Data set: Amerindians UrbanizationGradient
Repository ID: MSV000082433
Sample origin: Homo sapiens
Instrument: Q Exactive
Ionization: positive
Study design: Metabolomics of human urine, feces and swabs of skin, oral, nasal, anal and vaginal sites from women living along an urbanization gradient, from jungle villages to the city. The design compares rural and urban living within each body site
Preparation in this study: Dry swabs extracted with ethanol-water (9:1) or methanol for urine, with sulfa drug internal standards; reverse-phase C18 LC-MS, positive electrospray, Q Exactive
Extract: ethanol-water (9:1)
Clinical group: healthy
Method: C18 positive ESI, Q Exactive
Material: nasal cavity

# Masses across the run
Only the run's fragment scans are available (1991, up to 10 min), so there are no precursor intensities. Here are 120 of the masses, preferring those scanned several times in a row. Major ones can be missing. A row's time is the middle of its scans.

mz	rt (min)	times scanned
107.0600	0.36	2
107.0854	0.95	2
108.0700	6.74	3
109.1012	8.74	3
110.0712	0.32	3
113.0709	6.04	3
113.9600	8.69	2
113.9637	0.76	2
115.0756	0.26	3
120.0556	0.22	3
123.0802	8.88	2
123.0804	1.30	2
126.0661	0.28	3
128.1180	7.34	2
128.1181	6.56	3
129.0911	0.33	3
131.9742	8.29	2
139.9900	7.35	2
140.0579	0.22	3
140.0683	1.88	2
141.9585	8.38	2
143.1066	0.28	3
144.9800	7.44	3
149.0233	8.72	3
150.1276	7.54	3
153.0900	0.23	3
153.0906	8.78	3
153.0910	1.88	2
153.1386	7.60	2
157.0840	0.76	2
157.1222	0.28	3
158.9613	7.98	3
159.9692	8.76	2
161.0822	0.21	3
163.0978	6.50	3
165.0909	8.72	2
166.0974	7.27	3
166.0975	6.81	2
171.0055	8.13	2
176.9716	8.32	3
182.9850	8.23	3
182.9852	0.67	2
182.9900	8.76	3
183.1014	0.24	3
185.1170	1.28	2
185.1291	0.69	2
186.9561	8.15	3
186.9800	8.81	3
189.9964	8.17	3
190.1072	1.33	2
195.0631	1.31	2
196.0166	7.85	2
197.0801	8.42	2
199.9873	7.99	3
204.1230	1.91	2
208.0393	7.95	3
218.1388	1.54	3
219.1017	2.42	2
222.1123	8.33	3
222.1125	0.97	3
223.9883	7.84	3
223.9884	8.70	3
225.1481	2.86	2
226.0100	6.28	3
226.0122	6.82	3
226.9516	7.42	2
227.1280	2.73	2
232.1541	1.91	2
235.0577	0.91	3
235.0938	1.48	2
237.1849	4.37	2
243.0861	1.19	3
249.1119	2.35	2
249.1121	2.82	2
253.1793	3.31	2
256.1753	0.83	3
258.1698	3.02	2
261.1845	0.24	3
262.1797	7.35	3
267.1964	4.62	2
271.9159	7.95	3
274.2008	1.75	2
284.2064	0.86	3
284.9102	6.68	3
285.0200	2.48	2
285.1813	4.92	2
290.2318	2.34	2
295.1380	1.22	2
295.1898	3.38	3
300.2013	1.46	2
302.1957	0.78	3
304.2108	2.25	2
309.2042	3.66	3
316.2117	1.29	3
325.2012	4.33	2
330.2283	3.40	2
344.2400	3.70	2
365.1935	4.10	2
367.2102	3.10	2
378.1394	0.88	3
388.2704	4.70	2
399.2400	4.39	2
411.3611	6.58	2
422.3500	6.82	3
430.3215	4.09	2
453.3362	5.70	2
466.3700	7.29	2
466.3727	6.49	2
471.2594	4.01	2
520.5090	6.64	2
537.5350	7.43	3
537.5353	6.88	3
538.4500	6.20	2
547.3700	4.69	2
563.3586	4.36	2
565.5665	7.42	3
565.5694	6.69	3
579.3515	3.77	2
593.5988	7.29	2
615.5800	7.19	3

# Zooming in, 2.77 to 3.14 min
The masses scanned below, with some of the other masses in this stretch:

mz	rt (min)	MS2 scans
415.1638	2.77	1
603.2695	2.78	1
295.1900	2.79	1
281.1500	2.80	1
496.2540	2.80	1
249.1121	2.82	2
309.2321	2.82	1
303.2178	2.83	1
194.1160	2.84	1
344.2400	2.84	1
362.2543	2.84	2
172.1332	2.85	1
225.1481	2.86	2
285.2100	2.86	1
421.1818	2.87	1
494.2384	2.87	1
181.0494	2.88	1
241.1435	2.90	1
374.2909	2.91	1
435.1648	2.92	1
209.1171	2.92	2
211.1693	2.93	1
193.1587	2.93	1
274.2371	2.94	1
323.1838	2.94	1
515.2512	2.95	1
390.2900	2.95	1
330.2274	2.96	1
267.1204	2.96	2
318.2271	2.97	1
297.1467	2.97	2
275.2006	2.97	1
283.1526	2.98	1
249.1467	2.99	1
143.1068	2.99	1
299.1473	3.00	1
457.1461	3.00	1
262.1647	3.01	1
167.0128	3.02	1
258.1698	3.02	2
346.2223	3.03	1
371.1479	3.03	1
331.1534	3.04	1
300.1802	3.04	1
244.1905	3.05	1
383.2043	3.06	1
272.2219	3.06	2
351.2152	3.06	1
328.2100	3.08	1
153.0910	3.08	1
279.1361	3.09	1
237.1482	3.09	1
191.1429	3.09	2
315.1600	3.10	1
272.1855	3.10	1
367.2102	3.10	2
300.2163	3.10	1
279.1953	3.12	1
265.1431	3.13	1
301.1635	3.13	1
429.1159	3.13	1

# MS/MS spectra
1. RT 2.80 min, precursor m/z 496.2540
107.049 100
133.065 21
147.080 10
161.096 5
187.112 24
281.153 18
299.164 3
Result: [M+NH4]+ of C25H34O9; a weak lead is OCC1OC(OC(CCc2ccc(O)cc2)CC(O)CCc2ccc(O)cc2)C(O)C(O)C1O or something close to it. Confidence 0.52.
Annotated peaks: 107.049: C7H7O+; 133.065: C9H9O+; 147.080: C10H11O+; 161.096: C11H13O+; 187.112: C13H15O+

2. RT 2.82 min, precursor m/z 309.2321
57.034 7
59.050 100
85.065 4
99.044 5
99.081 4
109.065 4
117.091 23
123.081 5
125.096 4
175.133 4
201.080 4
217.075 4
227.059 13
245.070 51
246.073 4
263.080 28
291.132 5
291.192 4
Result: By mass alone: 59.050 C3H7O+, 57.034 C3H5O+.

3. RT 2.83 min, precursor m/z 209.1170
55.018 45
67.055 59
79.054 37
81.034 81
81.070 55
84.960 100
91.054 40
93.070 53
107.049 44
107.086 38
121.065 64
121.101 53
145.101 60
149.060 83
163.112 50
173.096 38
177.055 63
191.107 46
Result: Ion formula C12H17O3+; adduct and structure open. Confidence 0.99.
Annotated peaks: 55.018: C3H3O+; 67.055: C5H7+; 79.054: C6H7+; 81.034: C5H5O+; 81.070: C6H9+; 91.054: C7H7+; 93.070: C7H9+; 107.049: C7H7O+; 107.086: C8H11+; 121.065: C8H9O+ (C4H8O2 lost); 145.101: C11H13+ (CH2O2 + H2O lost); 149.060: C9H9O2+ (C3H8O lost); 163.112: C11H15O+ (CH2O2 lost); 173.096: C12H13O+ (2 H2O lost); 191.107: C12H15O2+ (H2O lost)

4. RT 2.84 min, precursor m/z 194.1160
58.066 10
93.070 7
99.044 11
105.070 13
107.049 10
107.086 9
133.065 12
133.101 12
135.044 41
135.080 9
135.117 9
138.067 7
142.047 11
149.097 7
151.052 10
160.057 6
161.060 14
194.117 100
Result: By mass alone: 135.117 C10H15+, 107.086 C8H11+, 107.049 C7H7O+, 105.070 C8H9+, 99.044 C5H7O2+, 93.070 C7H9+, 58.066 C3H8N+.

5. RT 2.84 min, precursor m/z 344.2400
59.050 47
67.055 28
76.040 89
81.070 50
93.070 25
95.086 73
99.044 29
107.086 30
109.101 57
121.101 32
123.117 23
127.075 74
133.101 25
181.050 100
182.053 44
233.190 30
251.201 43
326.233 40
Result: By mass alone: 123.117 C9H15+, 109.101 C8H13+, 107.086 C8H11+, 95.086 C7H11+, 93.070 C7H9+, 81.070 C6H9+, 76.040 C2H6NO2+, 67.055 C5H7+, 59.050 C3H7O+.

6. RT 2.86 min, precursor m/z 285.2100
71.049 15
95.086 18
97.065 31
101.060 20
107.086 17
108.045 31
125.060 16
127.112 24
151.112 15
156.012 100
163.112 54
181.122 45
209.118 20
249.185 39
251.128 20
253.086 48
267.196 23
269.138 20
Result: By mass alone: 107.086 C8H11+, 95.086 C7H11+, 71.049 C4H7O+.

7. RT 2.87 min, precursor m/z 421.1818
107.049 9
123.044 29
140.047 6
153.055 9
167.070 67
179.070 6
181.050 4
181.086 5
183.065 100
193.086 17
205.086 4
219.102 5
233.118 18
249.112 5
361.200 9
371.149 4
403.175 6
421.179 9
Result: Formula candidates: C20H30NaO8+, score 0.08. By mass alone: 107.049 C7H7O+.

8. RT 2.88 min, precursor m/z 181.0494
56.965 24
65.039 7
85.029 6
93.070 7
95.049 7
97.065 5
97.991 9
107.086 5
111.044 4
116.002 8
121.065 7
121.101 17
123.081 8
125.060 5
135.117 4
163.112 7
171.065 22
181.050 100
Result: Ion formula C9H9O4+; adduct and structure open.

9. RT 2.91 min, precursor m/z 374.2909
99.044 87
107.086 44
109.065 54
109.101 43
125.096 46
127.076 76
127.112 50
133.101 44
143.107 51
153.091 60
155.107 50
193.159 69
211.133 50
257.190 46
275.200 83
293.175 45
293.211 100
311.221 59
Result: Tentative composition C20H40NO5+. This spectrum alone may not be enough to confirm it. Confidence 0.51.
Annotated peaks: 99.044: C5H7O2+; 107.086: C8H11+; 109.065: C7H9O+; 109.101: C8H13+; 127.076: C7H11O2+; 127.112: C8H15O+; 143.107: C8H15O2+; 153.091: C9H13O2+; 155.107: C9H15O2+; 193.159: C13H21O+; 257.190: C18H25O+; 275.200: C18H27O2+; 293.211: C18H29O3+; 311.221: C18H31O4+

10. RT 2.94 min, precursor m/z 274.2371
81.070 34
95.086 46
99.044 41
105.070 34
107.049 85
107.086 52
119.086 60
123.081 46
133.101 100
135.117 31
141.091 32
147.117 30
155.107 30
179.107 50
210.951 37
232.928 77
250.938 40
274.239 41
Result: Tentative composition C15H32NO3+. This ion alone may not settle the call. Confidence 0.75.
Annotated peaks: 81.070: C6H9+; 95.086: C7H11+; 99.044: C5H7O2+; 105.070: C8H9+; 107.049: C7H7O+; 107.086: C8H11+; 119.086: C9H11+; 123.081: C8H11O+; 135.117: C10H15+; 141.091: C8H13O2+; 147.117: C11H15+; 274.239: C15H32NO3+ precursor

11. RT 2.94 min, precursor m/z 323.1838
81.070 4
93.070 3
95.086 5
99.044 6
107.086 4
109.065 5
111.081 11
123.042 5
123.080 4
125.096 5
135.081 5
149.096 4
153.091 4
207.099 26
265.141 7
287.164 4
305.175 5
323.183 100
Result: Precursor loses H2O to 305.175, 2 H2O to 287.164. By mass alone: 135.081 C9H11O+, 109.065 C7H9O+, 107.086 C8H11+, 95.086 C7H11+, 93.070 C7H9+, 81.070 C6H9+.

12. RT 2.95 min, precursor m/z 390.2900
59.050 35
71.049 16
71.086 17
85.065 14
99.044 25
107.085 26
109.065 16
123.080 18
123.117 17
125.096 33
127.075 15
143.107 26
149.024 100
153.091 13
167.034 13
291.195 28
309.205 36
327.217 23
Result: By mass alone: 123.117 C9H15+, 109.065 C7H9O+, 107.085 C8H11+, 99.044 C5H7O2+, 71.086 C5H11+, 71.049 C4H7O+, 59.050 C3H7O+.

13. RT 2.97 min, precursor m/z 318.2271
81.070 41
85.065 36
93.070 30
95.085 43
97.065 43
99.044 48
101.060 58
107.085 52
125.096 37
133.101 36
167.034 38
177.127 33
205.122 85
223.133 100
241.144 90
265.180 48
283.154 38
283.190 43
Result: Tentative composition C16H32NO5+. Confidence 0.78.
Annotated peaks: 81.070: C6H9+; 85.065: C5H9O+; 93.070: C7H9+; 95.085: C7H11+; 97.065: C6H9O+; 99.044: C5H7O2+; 101.060: C5H9O2+; 107.085: C8H11+; 205.122: C13H17O2+; 223.133: C13H19O3+; 241.144: C13H21O4+; 265.180: C16H25O3+ (2 H2O + NH3 lost); 283.190: C16H27O4+ (H2O + NH3 lost)

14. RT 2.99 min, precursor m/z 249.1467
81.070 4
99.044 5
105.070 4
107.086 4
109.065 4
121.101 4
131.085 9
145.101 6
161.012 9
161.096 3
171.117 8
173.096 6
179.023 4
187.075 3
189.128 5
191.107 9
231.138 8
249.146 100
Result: Ion C13H22NaO3+, likely [M+Na]+ of C13H22O3; structure open. This ion alone may not settle the call. Confidence 0.84.
Annotated peaks: 81.070: C6H9+; 99.044: C5H7O2+; 105.070: C8H9+; 107.086: C8H11+; 109.065: C7H9O+; 131.085: C10H11+; 145.101: C11H13+; 161.096: C11H13O+; 171.117: C13H15+; 189.128: C13H17O+; 249.146: C13H22NaO3+ precursor

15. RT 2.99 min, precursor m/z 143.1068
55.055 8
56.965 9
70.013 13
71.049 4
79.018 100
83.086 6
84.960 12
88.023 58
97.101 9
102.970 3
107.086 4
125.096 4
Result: Ion C8H15O2+, likely [M+H]+ of C8H14O2; structure open. Some main peaks are unassigned, so the spectrum may be mixed.

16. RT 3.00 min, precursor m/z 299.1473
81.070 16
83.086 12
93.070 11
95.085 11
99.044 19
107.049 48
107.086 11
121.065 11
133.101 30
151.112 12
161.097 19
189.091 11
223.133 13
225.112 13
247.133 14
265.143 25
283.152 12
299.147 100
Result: Formula candidates: C15H23O6+, score 0.24. By mass alone: 151.112 C10H15O+, 107.086 C8H11+, 95.085 C7H11+, 93.070 C7H9+, 83.086 C6H11+, 81.070 C6H9+.

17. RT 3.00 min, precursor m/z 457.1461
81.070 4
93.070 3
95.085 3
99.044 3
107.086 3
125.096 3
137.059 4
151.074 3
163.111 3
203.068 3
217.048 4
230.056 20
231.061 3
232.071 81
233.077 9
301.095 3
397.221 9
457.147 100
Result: Ion C22H26NaO9+, likely [M+Na]+ of C22H26O9; structure open. Confidence 0.87.
Possible structures for C22H26O9 [M+Na]+ (probability): COc1cc(C(=O)C(CO)Oc2c(OC)cc(C=CCO)cc2OC)cc(OC)c1O (in silico), p=0.12; COc1cc(C(O)C(CO)Oc2c(OC)cc(C=CCO)cc2OC)cc2c1OCO2 (in silico), p=0.05; none of these, p=0.83
Annotated peaks: 81.070: C6H9+; 93.070: C7H9+; 137.059: C8H9O2+; 217.048: C10H10NaO4+; 230.056: C11H11NaO4+•; 232.071: C11H13NaO4+•; 457.147: C22H26NaO9+ precursor

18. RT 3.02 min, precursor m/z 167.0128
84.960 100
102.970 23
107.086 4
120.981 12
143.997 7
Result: Reads as inorganic or metal-containing ion. Confidence 0.80.

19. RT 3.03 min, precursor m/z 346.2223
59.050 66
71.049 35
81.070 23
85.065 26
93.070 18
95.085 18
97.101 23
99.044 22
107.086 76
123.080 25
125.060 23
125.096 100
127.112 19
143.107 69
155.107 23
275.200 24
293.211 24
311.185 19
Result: Ion C17H32NO6+, likely [M+NH4]+ of C17H28O6; structure open. Confidence 0.85.
Annotated peaks: 59.050: C3H7O+; 71.049: C4H7O+; 81.070: C6H9+; 85.065: C5H9O+; 93.070: C7H9+; 95.085: C7H11+; 97.101: C7H13+; 99.044: C5H7O2+; 107.086: C8H11+; 123.080: C8H11O+; 125.060: C7H9O2+; 127.112: C8H15O+; 143.107: C8H15O2+; 155.107: C9H15O2+; 311.185: C17H27O5+ (H2O + NH3 lost)

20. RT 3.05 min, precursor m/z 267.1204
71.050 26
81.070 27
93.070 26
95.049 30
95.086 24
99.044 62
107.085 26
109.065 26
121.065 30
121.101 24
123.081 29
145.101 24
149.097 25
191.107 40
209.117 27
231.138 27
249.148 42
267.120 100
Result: By mass alone: 107.085 C8H11+, 95.086 C7H11+, 93.070 C7H9+, 81.070 C6H9+, 71.050 C4H7O+.

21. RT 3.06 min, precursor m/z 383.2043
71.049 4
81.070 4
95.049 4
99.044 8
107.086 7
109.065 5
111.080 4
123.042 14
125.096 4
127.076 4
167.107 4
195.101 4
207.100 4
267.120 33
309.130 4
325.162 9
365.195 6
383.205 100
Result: Ion C18H32NaO7+, likely [M+Na]+ of C18H32O7; structure open. Confidence 0.78.
Annotated peaks: 71.049: C4H7O+; 81.070: C6H9+; 95.049: C6H7O+; 99.044: C5H7O2+; 107.086: C8H11+; 109.065: C7H9O+; 111.080: C7H11O+; 123.042: C5H8NaO2+; 127.076: C7H11O2+; 167.107: C10H15O2+; 195.101: C11H15O3+; 207.100: C10H16NaO3+; 267.120: C12H20NaO5+; 309.130: C14H22NaO6+ (C4H10O lost); 325.162: C15H26NaO6+ (C3H6O lost); 365.195: C18H30NaO6+ (H2O lost); 383.205: C18H32NaO7+ precursor

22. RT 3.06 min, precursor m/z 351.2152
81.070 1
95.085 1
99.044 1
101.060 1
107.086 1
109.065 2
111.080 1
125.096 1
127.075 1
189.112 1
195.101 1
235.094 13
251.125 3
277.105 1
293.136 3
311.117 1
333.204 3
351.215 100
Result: Tentative composition C18H32NaO5+. Confidence 0.61.
Annotated peaks: 81.070: C6H9+; 95.085: C7H11+; 99.044: C5H7O2+; 101.060: C5H9O2+; 107.086: C8H11+; 109.065: C7H9O+; 111.080: C7H11O+; 127.075: C7H11O2+; 189.112: C9H17O4+; 235.094: C11H16NaO4+; 251.125: C12H20NaO4+; 293.136: C14H22NaO5+ (C4H10 lost); 333.204: C18H30NaO4+ (H2O lost); 351.215: C18H32NaO5+ precursor

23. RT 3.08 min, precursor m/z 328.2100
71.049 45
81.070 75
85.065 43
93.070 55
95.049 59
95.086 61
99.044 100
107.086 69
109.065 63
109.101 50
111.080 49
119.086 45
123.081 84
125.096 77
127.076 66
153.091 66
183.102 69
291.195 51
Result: Tentative composition C17H30NO5+. A better scan would help confirm this. Confidence 0.66.
Annotated peaks: 71.049: C4H7O+; 81.070: C6H9+; 85.065: C5H9O+; 93.070: C7H9+; 95.049: C6H7O+; 95.086: C7H11+; 99.044: C5H7O2+; 107.086: C8H11+; 109.065: C7H9O+; 109.101: C8H13+; 111.080: C7H11O+; 119.086: C9H11+; 123.081: C8H11O+; 127.076: C7H11O2+; 153.091: C9H13O2+; 183.102: C10H15O3+

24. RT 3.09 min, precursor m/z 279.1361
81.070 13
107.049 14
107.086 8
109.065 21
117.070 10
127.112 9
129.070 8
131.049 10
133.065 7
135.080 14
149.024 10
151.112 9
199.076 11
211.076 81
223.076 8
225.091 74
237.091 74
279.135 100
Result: Formula candidates: C11H23N2O4S+, score 0.12. By mass alone: 129.070 C10H9+, 117.070 C9H9+, 107.086 C8H11+, 81.070 C6H9+.

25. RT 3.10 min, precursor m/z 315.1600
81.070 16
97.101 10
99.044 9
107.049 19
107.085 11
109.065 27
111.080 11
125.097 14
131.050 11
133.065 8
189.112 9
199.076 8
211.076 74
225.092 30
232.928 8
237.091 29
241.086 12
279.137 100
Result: Ion C19H23O4+, likely [M+H]+ of C19H22O4; structure open. Confidence 0.85.
Possible structures for C19H22O4 [M+H]+ (probability): Oc1ccc2cc1Oc1ccc(cc1)CCC(O)CC(O)CC2, p=0.15; Oc1ccc2cc1Oc1ccc(cc1)CCCCC(O)C(O)C2 (in silico), p=0.05; none of these, p=0.80
Annotated peaks: 81.070: C6H9+; 97.101: C7H13+; 99.044: C5H7O2+; 107.049: C7H7O+; 107.085: C8H11+; 109.065: C7H9O+; 111.080: C7H11O+; 131.050: C9H7O+; 133.065: C9H9O+; 189.112: C9H17O4+; 199.076: C13H11O2+; 211.076: C14H11O2+; 225.092: C15H13O2+ (C4H10O2 lost); 237.091: C16H13O2+; 241.086: C15H13O3+ (C4H10O lost); 279.137: C19H19O2+ (2 H2O lost)

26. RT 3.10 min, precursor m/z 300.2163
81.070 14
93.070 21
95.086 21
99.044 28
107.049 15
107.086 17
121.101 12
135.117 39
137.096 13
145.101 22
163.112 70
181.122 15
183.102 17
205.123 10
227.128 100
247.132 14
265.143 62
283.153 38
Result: Tentative composition C16H30NO4+. Confidence 0.88. Class: Fatty Acyls. A better scan would help confirm this.
Annotated peaks: 81.070: C6H9+; 93.070: C7H9+; 95.086: C7H11+; 99.044: C5H7O2+; 107.049: C7H7O+; 107.086: C8H11+; 135.117: C10H15+; 137.096: C9H13O+; 145.101: C11H13+; 163.112: C11H15O+; 181.122: C11H17O2+; 183.102: C10H15O3+; 205.123: C13H17O2+; 227.128: C12H19O4+ (C4H11N lost)

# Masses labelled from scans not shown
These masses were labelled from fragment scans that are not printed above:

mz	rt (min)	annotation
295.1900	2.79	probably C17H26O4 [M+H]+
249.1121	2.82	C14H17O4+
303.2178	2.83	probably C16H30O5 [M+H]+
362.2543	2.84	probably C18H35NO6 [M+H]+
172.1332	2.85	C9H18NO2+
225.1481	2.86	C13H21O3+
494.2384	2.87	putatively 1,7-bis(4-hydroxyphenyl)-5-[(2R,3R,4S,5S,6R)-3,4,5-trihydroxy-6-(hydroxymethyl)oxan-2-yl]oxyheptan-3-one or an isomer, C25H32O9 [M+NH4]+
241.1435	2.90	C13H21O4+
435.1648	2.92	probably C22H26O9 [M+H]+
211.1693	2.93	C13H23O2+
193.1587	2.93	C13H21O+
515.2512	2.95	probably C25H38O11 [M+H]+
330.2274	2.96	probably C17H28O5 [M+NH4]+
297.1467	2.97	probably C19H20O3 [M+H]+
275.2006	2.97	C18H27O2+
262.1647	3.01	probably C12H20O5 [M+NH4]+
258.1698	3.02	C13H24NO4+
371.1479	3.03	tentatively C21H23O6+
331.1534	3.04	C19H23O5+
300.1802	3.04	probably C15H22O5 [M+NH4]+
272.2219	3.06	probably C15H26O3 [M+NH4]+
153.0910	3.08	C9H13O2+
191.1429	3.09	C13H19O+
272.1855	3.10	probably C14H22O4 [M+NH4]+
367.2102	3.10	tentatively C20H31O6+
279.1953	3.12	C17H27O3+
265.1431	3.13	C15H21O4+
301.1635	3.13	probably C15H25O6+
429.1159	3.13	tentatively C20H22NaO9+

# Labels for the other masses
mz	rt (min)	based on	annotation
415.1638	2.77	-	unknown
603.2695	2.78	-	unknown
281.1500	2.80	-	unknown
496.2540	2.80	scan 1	tentatively OCC1OC(OC(CCc2ccc(O)cc2)CC(O)CCc2ccc(O)cc2)C(O)C(O)C1O or an isomer, C25H34O9 [M+NH4]+
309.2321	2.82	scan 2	unknown
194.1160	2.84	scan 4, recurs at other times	unknown (perhaps background, or a peak's tail)
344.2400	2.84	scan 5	unknown
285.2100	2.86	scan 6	unknown
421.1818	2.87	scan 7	unknown
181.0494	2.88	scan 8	probably C9H9O4+
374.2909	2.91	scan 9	tentatively C20H40NO5+
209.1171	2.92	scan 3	C12H17O3+
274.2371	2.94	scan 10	tentatively C15H32NO3+
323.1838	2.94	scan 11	unknown
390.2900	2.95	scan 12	unknown
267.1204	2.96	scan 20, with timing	probably [M+Na]+ of the molecule that gives 262.1647 (C12H20O5)
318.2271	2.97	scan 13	tentatively C16H32NO5+
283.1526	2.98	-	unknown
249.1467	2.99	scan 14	probably C13H22O3 [M+Na]+
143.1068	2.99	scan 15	probably C8H14O2 [M+H]+ (the spectrum may be mixed)
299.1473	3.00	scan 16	unknown
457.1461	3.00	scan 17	probably C22H26O9 [M+Na]+
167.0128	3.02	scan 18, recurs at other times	probably an inorganic or metal-containing ion (perhaps background, or a peak's tail)
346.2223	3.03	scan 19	probably C17H28O6 [M+NH4]+
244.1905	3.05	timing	probably [M+NH4]+ of the molecule that gives 249.1467 (C13H22O3)
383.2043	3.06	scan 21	probably C18H32O7 [M+Na]+
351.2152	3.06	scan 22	tentatively C18H32NaO5+
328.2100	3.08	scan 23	tentatively C17H30NO5+
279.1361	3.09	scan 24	unknown
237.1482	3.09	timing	probably [M+H-H2O]+ of the molecule that gives 272.1855 (C14H22O4)
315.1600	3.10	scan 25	probably C19H22O4 [M+H]+
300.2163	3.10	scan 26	tentatively C16H30NO4+

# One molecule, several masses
- At 2.99 min, 2 masses probably come from one molecule, C13H22O3: 249.1467 [M+Na]+ and 244.1905 [M+NH4]+.
- At 3.01 min, 2 masses probably come from one molecule, C12H20O5: 262.1647 [M+NH4]+ and 267.1204 [M+Na]+.
- At 3.10 min, 2 masses probably come from one molecule, C14H22O4: 272.1855 [M+NH4]+ and 237.1482 [M+H-H2O]+.